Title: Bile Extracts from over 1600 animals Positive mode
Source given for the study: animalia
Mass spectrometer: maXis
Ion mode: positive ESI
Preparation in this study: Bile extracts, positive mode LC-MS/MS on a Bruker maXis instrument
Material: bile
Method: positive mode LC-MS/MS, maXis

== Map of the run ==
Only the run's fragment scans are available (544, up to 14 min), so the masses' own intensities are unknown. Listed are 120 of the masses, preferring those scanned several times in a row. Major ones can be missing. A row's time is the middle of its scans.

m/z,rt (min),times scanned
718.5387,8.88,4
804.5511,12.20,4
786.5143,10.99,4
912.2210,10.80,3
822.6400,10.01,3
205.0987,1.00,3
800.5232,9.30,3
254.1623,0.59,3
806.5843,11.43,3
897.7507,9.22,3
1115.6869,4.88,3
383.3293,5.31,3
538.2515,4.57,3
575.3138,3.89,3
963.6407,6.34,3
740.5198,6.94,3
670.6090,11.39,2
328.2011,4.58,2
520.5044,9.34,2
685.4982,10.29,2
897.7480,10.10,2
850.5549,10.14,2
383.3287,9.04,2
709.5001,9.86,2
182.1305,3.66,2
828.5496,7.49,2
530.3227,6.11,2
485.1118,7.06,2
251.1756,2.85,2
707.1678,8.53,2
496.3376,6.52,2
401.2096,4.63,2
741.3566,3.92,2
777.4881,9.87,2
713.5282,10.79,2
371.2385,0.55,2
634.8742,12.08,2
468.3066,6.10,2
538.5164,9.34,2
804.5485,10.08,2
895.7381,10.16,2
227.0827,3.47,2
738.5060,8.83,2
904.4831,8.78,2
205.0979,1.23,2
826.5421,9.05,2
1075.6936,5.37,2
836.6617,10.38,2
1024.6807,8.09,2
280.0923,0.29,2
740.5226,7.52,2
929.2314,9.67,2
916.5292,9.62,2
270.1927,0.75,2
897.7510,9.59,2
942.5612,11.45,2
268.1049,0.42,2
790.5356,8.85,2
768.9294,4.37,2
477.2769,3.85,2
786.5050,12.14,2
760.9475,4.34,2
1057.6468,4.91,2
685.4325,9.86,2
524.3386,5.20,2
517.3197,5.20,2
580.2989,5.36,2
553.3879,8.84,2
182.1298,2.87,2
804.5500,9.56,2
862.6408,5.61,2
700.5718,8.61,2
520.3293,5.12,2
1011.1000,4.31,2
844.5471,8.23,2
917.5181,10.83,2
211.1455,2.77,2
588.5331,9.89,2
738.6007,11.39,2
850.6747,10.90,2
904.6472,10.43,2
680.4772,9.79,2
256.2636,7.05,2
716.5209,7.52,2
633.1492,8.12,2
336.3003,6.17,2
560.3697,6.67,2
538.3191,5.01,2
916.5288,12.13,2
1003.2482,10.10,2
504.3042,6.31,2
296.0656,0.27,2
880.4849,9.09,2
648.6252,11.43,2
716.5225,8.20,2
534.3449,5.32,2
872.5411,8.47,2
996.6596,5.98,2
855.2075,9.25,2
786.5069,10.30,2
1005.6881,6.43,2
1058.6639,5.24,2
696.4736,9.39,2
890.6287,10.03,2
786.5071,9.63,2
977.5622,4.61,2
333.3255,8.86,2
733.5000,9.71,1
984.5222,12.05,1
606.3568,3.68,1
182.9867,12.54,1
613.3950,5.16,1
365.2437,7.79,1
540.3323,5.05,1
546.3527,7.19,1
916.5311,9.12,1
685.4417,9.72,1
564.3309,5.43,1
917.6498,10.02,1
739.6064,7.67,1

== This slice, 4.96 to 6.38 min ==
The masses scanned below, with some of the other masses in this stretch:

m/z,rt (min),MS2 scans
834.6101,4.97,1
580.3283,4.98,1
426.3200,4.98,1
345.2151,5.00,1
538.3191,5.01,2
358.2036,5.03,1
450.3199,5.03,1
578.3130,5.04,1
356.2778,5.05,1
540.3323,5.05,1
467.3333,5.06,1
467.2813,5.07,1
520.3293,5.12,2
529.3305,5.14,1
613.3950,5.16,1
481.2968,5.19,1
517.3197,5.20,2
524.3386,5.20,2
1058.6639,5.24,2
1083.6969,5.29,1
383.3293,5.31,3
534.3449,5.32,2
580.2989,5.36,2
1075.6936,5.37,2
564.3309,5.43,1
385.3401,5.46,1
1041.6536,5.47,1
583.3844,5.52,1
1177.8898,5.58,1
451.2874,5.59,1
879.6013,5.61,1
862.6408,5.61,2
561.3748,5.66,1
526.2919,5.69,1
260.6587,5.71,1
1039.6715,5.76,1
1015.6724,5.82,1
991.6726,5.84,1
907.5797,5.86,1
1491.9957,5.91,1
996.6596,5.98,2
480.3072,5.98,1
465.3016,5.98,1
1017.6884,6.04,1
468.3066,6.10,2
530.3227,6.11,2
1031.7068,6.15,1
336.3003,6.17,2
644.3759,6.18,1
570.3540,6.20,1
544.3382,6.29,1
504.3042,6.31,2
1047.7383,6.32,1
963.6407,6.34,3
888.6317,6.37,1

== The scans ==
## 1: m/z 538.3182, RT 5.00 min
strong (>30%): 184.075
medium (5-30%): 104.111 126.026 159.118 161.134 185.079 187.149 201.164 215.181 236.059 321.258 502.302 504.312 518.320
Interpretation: Neutral losses: 2 H2O to 502.302. Formula: undetermined. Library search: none.

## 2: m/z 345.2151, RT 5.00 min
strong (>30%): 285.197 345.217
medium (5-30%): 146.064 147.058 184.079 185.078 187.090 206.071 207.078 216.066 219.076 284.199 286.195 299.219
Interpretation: Likely formula C20H28N2O3 ([M+H]+, ion C20H29N2O3+). (p = 0.82).
Peak assignments: m/z 147.058 C8H7N2O+; m/z 207.078 C10H11N2O3+; m/z 216.066 C12H10NO3+; m/z 219.076 C11H11N2O3+; m/z 284.199 C19H26NO+ (CH3NO2 lost); m/z 285.197 C18H25N2O+ (C2H4O2 lost); m/z 345.217 precursor

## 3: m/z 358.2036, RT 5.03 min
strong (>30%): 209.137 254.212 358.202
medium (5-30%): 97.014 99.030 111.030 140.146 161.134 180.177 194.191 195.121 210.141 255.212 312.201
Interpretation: Candidate ion formulas, none certain: C18H32NO4S+ 0.57. If right, neutral C18H31NO4S, [M+H]+. If C18H32NO4S+: fragment formulas: 312.201 C17H30NO2S+, 255.212 C16H31S+, 254.212 C15H28NO2+, 209.137 C13H21S+, 195.121 C12H19S+, 194.191 C13H24N+, 180.177 C12H22N+, 161.134 C12H17+. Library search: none.

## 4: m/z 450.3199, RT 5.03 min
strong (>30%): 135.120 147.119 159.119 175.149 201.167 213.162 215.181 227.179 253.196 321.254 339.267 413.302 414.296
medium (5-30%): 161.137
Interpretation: Ion formula C26H44NO5+; adduct and structure open. (p = 1.00). Likely class: Steroids and steroid derivatives.
Peak assignments: m/z 147.119 C11H15+; m/z 175.149 C13H19+; m/z 213.162 C16H21+; m/z 215.181 C16H23+; m/z 227.179 C17H23+; m/z 339.267 C24H35O+

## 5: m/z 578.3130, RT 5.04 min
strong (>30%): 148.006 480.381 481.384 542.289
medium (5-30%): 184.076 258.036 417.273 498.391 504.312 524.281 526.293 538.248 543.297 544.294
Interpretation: Ion formula probably C29H49NNaO7S+. (p = 0.66).
Peak assignments: m/z 504.312 C27H47NNaO4S+ (C2H2O3 lost)

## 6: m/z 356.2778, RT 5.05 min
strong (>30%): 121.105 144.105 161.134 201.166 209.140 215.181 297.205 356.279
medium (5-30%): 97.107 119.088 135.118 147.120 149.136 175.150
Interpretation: Ion formula probably C20H38NO4+.

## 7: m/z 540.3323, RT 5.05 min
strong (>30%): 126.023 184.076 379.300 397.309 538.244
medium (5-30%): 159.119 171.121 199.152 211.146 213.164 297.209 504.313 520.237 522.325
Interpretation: Neutral losses: H2O to 522.325, 2 H2O to 504.313. Candidate ion formulas, none certain: C29H50NO6S+ 0.62. If right, neutral C29H49NO6S, [M+H]+. If C29H50NO6S+: fragment formulas: 522.325 C29H48NO5S+, 504.313 C29H46NO4S+, 397.309 C27H41O2+, 297.209 C17H29O4+, 213.164 C16H21+, 211.146 C16H19+, 199.152 C12H23S+, 184.076 C12H10NO+, 171.121 C10H19S+, 159.119 C9H19S+, 126.023 C2H8NO3S+. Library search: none.

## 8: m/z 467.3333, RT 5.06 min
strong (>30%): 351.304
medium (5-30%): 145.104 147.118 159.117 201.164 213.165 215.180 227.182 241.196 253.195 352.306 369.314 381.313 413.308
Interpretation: [M+H]+ of C27H46O6. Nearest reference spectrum Varanic acid, CC(CCC(O)C(C)C(=O)O)C1CCC2C3C(O)CC4CC(O)CCC4(C)C3CC(O)C12C; the fit is partial, so an isomer is as likely. Class: Lipids and lipid-like molecules / Steroids and steroid derivatives.
Peak assignments: m/z 147.118 C11H15+; m/z 159.117 C12H15+; m/z 201.164 C15H21+; m/z 213.165 C16H21+; m/z 215.180 C16H23+; m/z 227.182 C17H23+; m/z 241.196 C18H25+; m/z 253.195 C19H25+; m/z 351.304 C26H39+; m/z 369.314 C26H41O+; m/z 413.308 C27H41O3+ (3 H2O lost)

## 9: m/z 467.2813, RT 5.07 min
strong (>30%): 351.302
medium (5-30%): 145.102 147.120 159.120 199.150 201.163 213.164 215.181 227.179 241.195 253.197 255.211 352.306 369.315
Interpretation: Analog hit: a known compound | CC(CCCC(C)(O)COS(=O)(=O)O)C1CCC2C3C(O)CC4CC(O)CCC4(C)C3CC(O)C12C | [M+H-2H2O]+ | delta -30.0106 | -CH2O. That gives C26H43O5S+. The scaffold is a hypothesis.
Peak assignments: m/z 145.102 C11H13+; m/z 147.120 C8H19S+; m/z 159.120 C9H19S+; m/z 201.163 C15H21+; m/z 213.164 C16H21+; m/z 215.181 C16H23+; m/z 227.179 C17H23+; m/z 241.195 C18H25+; m/z 255.211 C19H27+; m/z 369.315 C26H41O+ (H2O4S lost)

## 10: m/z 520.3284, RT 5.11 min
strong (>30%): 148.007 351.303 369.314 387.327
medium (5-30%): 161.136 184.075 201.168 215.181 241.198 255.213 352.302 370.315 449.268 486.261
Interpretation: Ion formula probably C26H50NO7S+.

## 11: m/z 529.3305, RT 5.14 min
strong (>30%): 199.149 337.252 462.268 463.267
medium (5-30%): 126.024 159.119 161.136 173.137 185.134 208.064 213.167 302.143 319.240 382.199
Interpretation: Candidate ion formulas, none certain: C27H49N2O6S+ 0.26. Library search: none.

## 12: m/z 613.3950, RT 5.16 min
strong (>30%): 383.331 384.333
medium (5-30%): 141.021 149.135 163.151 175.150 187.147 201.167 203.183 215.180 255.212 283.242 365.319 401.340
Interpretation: Likely formula C33H56O10 ([M+H]+, ion C33H57O10+). (p = 0.96). Likely class: Steroids and steroid derivatives.
Peak assignments: m/z 175.150 C13H19+; m/z 187.147 C14H19+; m/z 215.180 C16H23+; m/z 255.212 C19H27+; m/z 283.242 C21H31+; m/z 383.331 C27H43O+; m/z 401.340 C27H45O2+

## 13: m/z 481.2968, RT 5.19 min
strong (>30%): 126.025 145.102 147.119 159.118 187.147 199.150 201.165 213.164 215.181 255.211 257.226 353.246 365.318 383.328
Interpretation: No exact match. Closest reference: CARP toxin, CC(CCCC(CO)COS(=O)(=O)O)C1CCC2C3C(O)CC4CC(O)CCC4(C)C3CC(O)C12C ([M+H-H2O]+ 515.3037), shifted by -34.0055 (-H2O2). That gives C27H45O5S+. The formula is firmer than the structure.
Peak assignments: m/z 145.102 C11H13+; m/z 159.118 C12H15+; m/z 187.147 C14H19+; m/z 201.165 C15H21+; m/z 213.164 C16H21+; m/z 215.181 C16H23+; m/z 255.211 C19H27+; m/z 257.226 C19H29+; m/z 383.328 C27H43O+ (H2O4S lost)

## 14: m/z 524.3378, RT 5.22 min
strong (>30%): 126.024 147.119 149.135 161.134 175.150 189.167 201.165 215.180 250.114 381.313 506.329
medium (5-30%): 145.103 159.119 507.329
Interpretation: Tentatively 3alpha,7alpha-dihydroxy-5beta-cholestan-26-oyl taurine, CC(CCCC(C)C1CCC2C3C(O)CC4CC(O)CCC4(C)C3CCC12C)C(=O)NCCS(=O)(=O)O or a related isomer (C29H51NO6S, [M+H-H2O]+). (p = 0.51). Likely class: Steroids and steroid derivatives.
Peak assignments: m/z 126.024 C2H8NO3S+; m/z 161.134 C12H17+; m/z 189.167 C11H25S+; m/z 201.165 C15H21+; m/z 215.180 C16H23+; m/z 250.114 C10H20NO4S+; m/z 381.313 C27H41O+; m/z 506.329 C29H48NO4S+ (H2O lost)
Candidates for C29H51NO6S [M+H-H2O]+, with the chance of each: 3alpha,7alpha-dihydroxy-5beta-cholestan-26-oyl taurine, CC(CCCC(C)C1CCC2C3C(O)CC4CC(O)CCC4(C)C3CCC12C)C(=O)NCCS(=O)(=O)O, p=0.41; not listed, p=0.59

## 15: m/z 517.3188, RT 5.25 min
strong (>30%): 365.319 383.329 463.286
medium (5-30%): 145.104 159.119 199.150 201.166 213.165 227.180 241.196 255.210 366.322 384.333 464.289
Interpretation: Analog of 5beta-Cholestane-3alpha,7alpha,12alpha,26-tetrol (CC(CO)CCCC(C)C1CCC2C3C(O)CC4CC(O)CCC4(C)C3CC(O)C12C); mass difference +79.9568, +O3S. So [M+H]+ of C27H48O7S. Treat the relationship as a lead only.
Peak assignments: m/z 145.104 C8H17S+; m/z 159.119 C9H19S+; m/z 199.150 C15H19+; m/z 213.165 C16H21+; m/z 227.180 C17H23+; m/z 241.196 C18H25+; m/z 255.210 C19H27+; m/z 463.286 C27H43O4S+ (3 H2O lost)

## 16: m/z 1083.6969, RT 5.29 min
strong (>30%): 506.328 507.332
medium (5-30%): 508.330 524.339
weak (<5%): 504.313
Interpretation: Ion formula C58H103N2O12S2+; adduct and structure open. (p = 0.94) Likely class: Steroids and steroid derivatives.

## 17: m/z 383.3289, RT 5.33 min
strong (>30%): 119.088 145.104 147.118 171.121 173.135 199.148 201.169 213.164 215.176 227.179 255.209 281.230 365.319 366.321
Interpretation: Ion formula C27H43O+; adduct and structure open. This scan alone may not settle the call.

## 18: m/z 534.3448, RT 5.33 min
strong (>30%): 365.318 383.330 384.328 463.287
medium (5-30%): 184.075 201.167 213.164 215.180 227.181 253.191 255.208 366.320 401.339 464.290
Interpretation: Ion formula probably C27H52NO7S+.

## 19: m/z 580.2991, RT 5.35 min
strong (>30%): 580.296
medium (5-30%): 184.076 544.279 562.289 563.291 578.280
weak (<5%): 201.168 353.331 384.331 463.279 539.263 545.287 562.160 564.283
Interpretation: Neutral losses: H2O to 562.289, 2 H2O to 544.279. Candidate ion formulas, none certain: C27H50NO8S2+ 0.11. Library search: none.

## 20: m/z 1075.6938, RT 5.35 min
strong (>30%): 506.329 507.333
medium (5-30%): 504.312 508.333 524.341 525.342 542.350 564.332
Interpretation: Tentatively the lipid LPC 18:1;O or its isomer PC O-18:1;O (C26H52NO8P, [2M+H]+). Another ion of the same compound would help confirm this. (p = 0.54)

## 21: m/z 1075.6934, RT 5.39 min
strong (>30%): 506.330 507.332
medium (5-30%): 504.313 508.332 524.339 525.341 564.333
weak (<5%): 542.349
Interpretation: Tentatively the lipid LPC 18:1;O or its isomer PC O-18:1;O (C26H52NO8P, [2M+H]+). Another ion of the same compound would help confirm this. (p = 0.56)

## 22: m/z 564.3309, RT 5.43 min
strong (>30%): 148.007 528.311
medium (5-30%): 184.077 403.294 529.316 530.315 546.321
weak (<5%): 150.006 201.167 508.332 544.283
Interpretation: Likely formula C29H51NO6S ([M+Na]+, ion C29H51NNaO6S+). (p = 0.97). Likely class: Steroids and steroid derivatives.
Peak assignments: m/z 148.007 C4H6NO3S+; m/z 546.321 C29H49NNaO5S+ (H2O lost)

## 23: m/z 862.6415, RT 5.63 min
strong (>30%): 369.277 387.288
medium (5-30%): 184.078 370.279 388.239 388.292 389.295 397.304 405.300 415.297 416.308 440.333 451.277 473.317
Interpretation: Ion formula probably C50H88NO10+. Another ion of the same compound would help confirm this. (p = 0.89).
Peak assignments: m/z 184.078 C12H10NO+; m/z 369.277 C25H37O2+; m/z 387.288 C25H39O3+; m/z 405.300 C25H41O4+; m/z 415.297 C30H39O+; m/z 440.333 C32H42N+

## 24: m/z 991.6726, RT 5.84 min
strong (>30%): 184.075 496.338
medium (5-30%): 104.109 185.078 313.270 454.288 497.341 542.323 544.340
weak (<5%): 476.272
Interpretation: Ion formula C48H101N2O14P2+; adduct and structure open. (p = 0.98) Likely class: Glycerophospholipids.

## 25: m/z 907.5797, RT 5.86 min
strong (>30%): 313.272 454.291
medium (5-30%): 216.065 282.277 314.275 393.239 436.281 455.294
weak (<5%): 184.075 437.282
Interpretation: Ion formula C42H89N2O14P2+; adduct and structure open. (p = 1.00). Likely class: Glycerophospholipids.
Peak assignments: m/z 282.277 C18H36NO+; m/z 313.272 C19H37O3+

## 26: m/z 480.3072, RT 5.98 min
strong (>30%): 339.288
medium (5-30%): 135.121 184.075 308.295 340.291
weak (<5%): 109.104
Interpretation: Ion formula C23H47NO7P+; adduct and structure open. (p = 1.00). Likely class: Glycerophospholipids.
Peak assignments: m/z 308.295 C20H38NO+; m/z 339.288 C21H39O3+

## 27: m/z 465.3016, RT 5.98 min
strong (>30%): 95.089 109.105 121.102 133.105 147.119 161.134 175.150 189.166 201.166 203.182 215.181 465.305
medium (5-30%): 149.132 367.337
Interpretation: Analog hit: 5beta-Cholestane-3alpha,7alpha,26-triol | CC(CO)CCCC(C)C1CCC2C3C(O)CC4CC(O)CCC4(C)C3CCC12C | [M+H-2H2O]+ | delta +79.9568 | +O3S. That gives C27H45O4S+. Most simply sulfate added, position undetermined. The scaffold is a hypothesis.
Peak assignments: m/z 121.102 C9H13+; m/z 133.105 C7H17S+; m/z 149.132 C11H17+; m/z 161.134 C12H17+; m/z 465.305 precursor

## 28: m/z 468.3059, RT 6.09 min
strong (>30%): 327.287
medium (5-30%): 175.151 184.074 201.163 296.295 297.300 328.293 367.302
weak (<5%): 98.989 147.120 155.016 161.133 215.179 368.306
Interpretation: Ion formula C22H47NO7P+; adduct and structure open. (p = 1.00). Likely class: Glycerophospholipids.
Peak assignments: m/z 161.133 C12H17+; m/z 184.074 C5H15NO4P+; m/z 201.163 C15H21+; m/z 215.179 C16H23+; m/z 296.295 C19H38NO+; m/z 327.287 C20H39O3+; m/z 367.302 C19H44O4P+

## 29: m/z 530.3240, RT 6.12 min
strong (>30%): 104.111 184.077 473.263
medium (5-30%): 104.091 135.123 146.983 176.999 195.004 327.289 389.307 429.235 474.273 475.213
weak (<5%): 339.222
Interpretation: Ion formula C27H49NO7P+; adduct and structure open. (p = 0.97). Likely class: Glycerophospholipids. This scan alone may not settle the call.
Peak assignments: m/z 146.983 C4H4O4P+; m/z 184.077 C12H10NO+; m/z 195.004 C5H8O6P+; m/z 327.289 C20H39O3+; m/z 389.307 C25H41O3+; m/z 473.263 C24H42O7P+ (C3H7N lost)

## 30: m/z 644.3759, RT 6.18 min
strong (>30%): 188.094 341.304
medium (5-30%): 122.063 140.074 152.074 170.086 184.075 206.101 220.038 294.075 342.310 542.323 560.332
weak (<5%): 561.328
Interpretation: Likely formula C29H58NO12P ([M+H]+, ion C29H59NO12P+). (p = 0.93). Likely class: Glycerophospholipids.
Peak assignments: m/z 188.094 C8H14NO4+; m/z 206.101 C8H16NO5+; m/z 341.304 C21H41O3+; m/z 560.332 C28H51NO8P+
Candidates for C29H58NO12P [M+H]+, with the chance of each: CCCCCCCCCCCCCCCCCC(=O)OCC(O)COP(=O)(O)OCCNCC1(O)OCC(O)C(O)C1O, p=0.32; CCCCCCCCCCCCCCCCCC(=O)OC(CO)COP(=O)(O)OCCNCC1(O)OCC(O)C(O)C1O, p=0.17; not listed, p=0.51

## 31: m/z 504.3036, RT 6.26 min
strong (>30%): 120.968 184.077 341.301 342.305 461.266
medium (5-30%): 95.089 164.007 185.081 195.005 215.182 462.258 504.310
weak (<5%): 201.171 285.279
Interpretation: Likely the lipid LPE 18:0 (C23H48NO7P, [M+Na]+). (p = 0.83).
Peak assignments: m/z 120.968 C2H2O4P+; m/z 164.007 C2H8NNaO4P+; m/z 184.077 C12H10NO+; m/z 215.182 C16H23+; m/z 285.279 C18H37O2+; m/z 461.266 C21H43NaO7P+ (C2H5N lost); m/z 462.258 C20H42NNaO7P+ (C3H6 lost); m/z 504.310 precursor

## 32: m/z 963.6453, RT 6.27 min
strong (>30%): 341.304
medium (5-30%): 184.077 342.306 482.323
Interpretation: Elutes with scan 31, and the two masses fit one molecule, C23H48NO7P, as [M+Na]+ there and [2M+H]+ here. That would make the ion C46H97N2O14P2+.
Peak assignments: m/z 184.077 C12H10NO+; m/z 341.304 C21H41O3+

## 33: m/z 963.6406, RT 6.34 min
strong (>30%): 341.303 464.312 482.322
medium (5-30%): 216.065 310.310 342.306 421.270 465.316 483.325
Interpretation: Comes out with scan 31, and the two masses fit one molecule, C23H48NO7P, as [M+Na]+ there and [2M+H]+ here. So this ion is probably C46H97N2O14P2+.
Peak assignments: m/z 310.310 C20H40NO+; m/z 341.303 C21H41O3+

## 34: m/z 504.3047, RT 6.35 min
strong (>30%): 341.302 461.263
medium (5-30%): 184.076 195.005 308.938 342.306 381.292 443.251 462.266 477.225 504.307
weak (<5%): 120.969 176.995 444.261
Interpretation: Tentative: LPE 18:0 (C23H48NO7P, [M+Na]+). Belongs to lysophosphatidylethanolamine.
Peak assignments: m/z 120.969 C2H2O4P+; m/z 341.302 C21H41O3+; m/z 443.251 C21H41NaO6P+ (C2H7NO lost); m/z 461.263 C21H43NaO7P+ (C2H5N lost); m/z 504.307 precursor

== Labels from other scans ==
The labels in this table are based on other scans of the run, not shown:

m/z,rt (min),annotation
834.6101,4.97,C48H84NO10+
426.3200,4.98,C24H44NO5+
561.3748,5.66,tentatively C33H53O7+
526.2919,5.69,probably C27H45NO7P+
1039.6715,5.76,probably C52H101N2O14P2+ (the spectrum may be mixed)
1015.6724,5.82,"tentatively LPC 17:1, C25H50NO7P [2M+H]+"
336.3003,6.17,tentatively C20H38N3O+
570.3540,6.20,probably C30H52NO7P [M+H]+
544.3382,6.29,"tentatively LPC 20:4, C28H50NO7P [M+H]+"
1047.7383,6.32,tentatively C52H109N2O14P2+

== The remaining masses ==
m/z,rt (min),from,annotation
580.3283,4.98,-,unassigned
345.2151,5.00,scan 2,probably C20H28N2O3 [M+H]+
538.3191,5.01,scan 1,unassigned
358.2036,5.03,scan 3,unassigned
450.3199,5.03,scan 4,C26H44NO5+
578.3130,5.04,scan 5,tentatively C29H49NNaO7S+
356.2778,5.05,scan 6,tentatively C20H38NO4+
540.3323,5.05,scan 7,unassigned
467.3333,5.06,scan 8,"tentatively Varanic acid or an isomer, C27H46O6 [M+H]+"
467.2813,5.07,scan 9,C26H43O5S+
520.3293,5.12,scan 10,tentatively C26H50NO7S+
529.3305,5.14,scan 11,unassigned
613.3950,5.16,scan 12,probably C33H56O10 [M+H]+
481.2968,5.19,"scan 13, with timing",probably [M+H-2H2O]+ of the molecule that gives 517.3197 (C27H48O7S)
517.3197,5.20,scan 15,probably C27H48O7S [M+H]+
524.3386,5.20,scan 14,"tentatively 3alpha,7alpha-dihydroxy-5beta-cholestan-26-oyl taurine or an isomer, C29H51NO6S [M+H-H2O]+"
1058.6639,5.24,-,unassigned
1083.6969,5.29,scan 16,C58H103N2O12S2+
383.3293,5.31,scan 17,probably C27H43O+
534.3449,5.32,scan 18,tentatively C27H52NO7S+
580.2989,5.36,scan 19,unassigned
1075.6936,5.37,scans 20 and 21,"tentatively LPC 18:1;O or its isomer PC O-18:1;O, C26H52NO8P [2M+H]+"
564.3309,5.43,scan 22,probably C29H51NO6S [M+Na]+
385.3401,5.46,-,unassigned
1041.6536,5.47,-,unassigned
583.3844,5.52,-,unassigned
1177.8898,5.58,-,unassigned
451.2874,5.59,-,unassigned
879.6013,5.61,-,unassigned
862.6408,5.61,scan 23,tentatively C50H88NO10+
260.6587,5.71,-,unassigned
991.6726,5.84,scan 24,C48H101N2O14P2+
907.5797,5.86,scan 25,C42H89N2O14P2+
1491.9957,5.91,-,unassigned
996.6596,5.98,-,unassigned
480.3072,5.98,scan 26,C23H47NO7P+
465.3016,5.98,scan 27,C27H45O4S+
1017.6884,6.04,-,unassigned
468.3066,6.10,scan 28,C22H47NO7P+
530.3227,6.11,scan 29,probably C27H49NO7P+
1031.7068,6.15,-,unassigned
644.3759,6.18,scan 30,probably C29H58NO12P [M+H]+
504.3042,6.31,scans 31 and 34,"likely LPE 18:0, C23H48NO7P [M+Na]+"
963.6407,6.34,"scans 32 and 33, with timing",probably [2M+H]+ of the molecule that gives 504.3042 (likely LPE 18:0)
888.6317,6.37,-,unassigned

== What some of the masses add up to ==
- At 5.20 min, 2 masses probably come from one molecule, C27H48O7S: 517.3197 [M+H]+ and 481.2968 [M+H-2H2O]+.
- At 6.31 min, 2 masses probably come from one molecule, likely LPE 18:0 (C23H48NO7P): 504.3042 [M+Na]+ and 963.6407 [2M+H]+.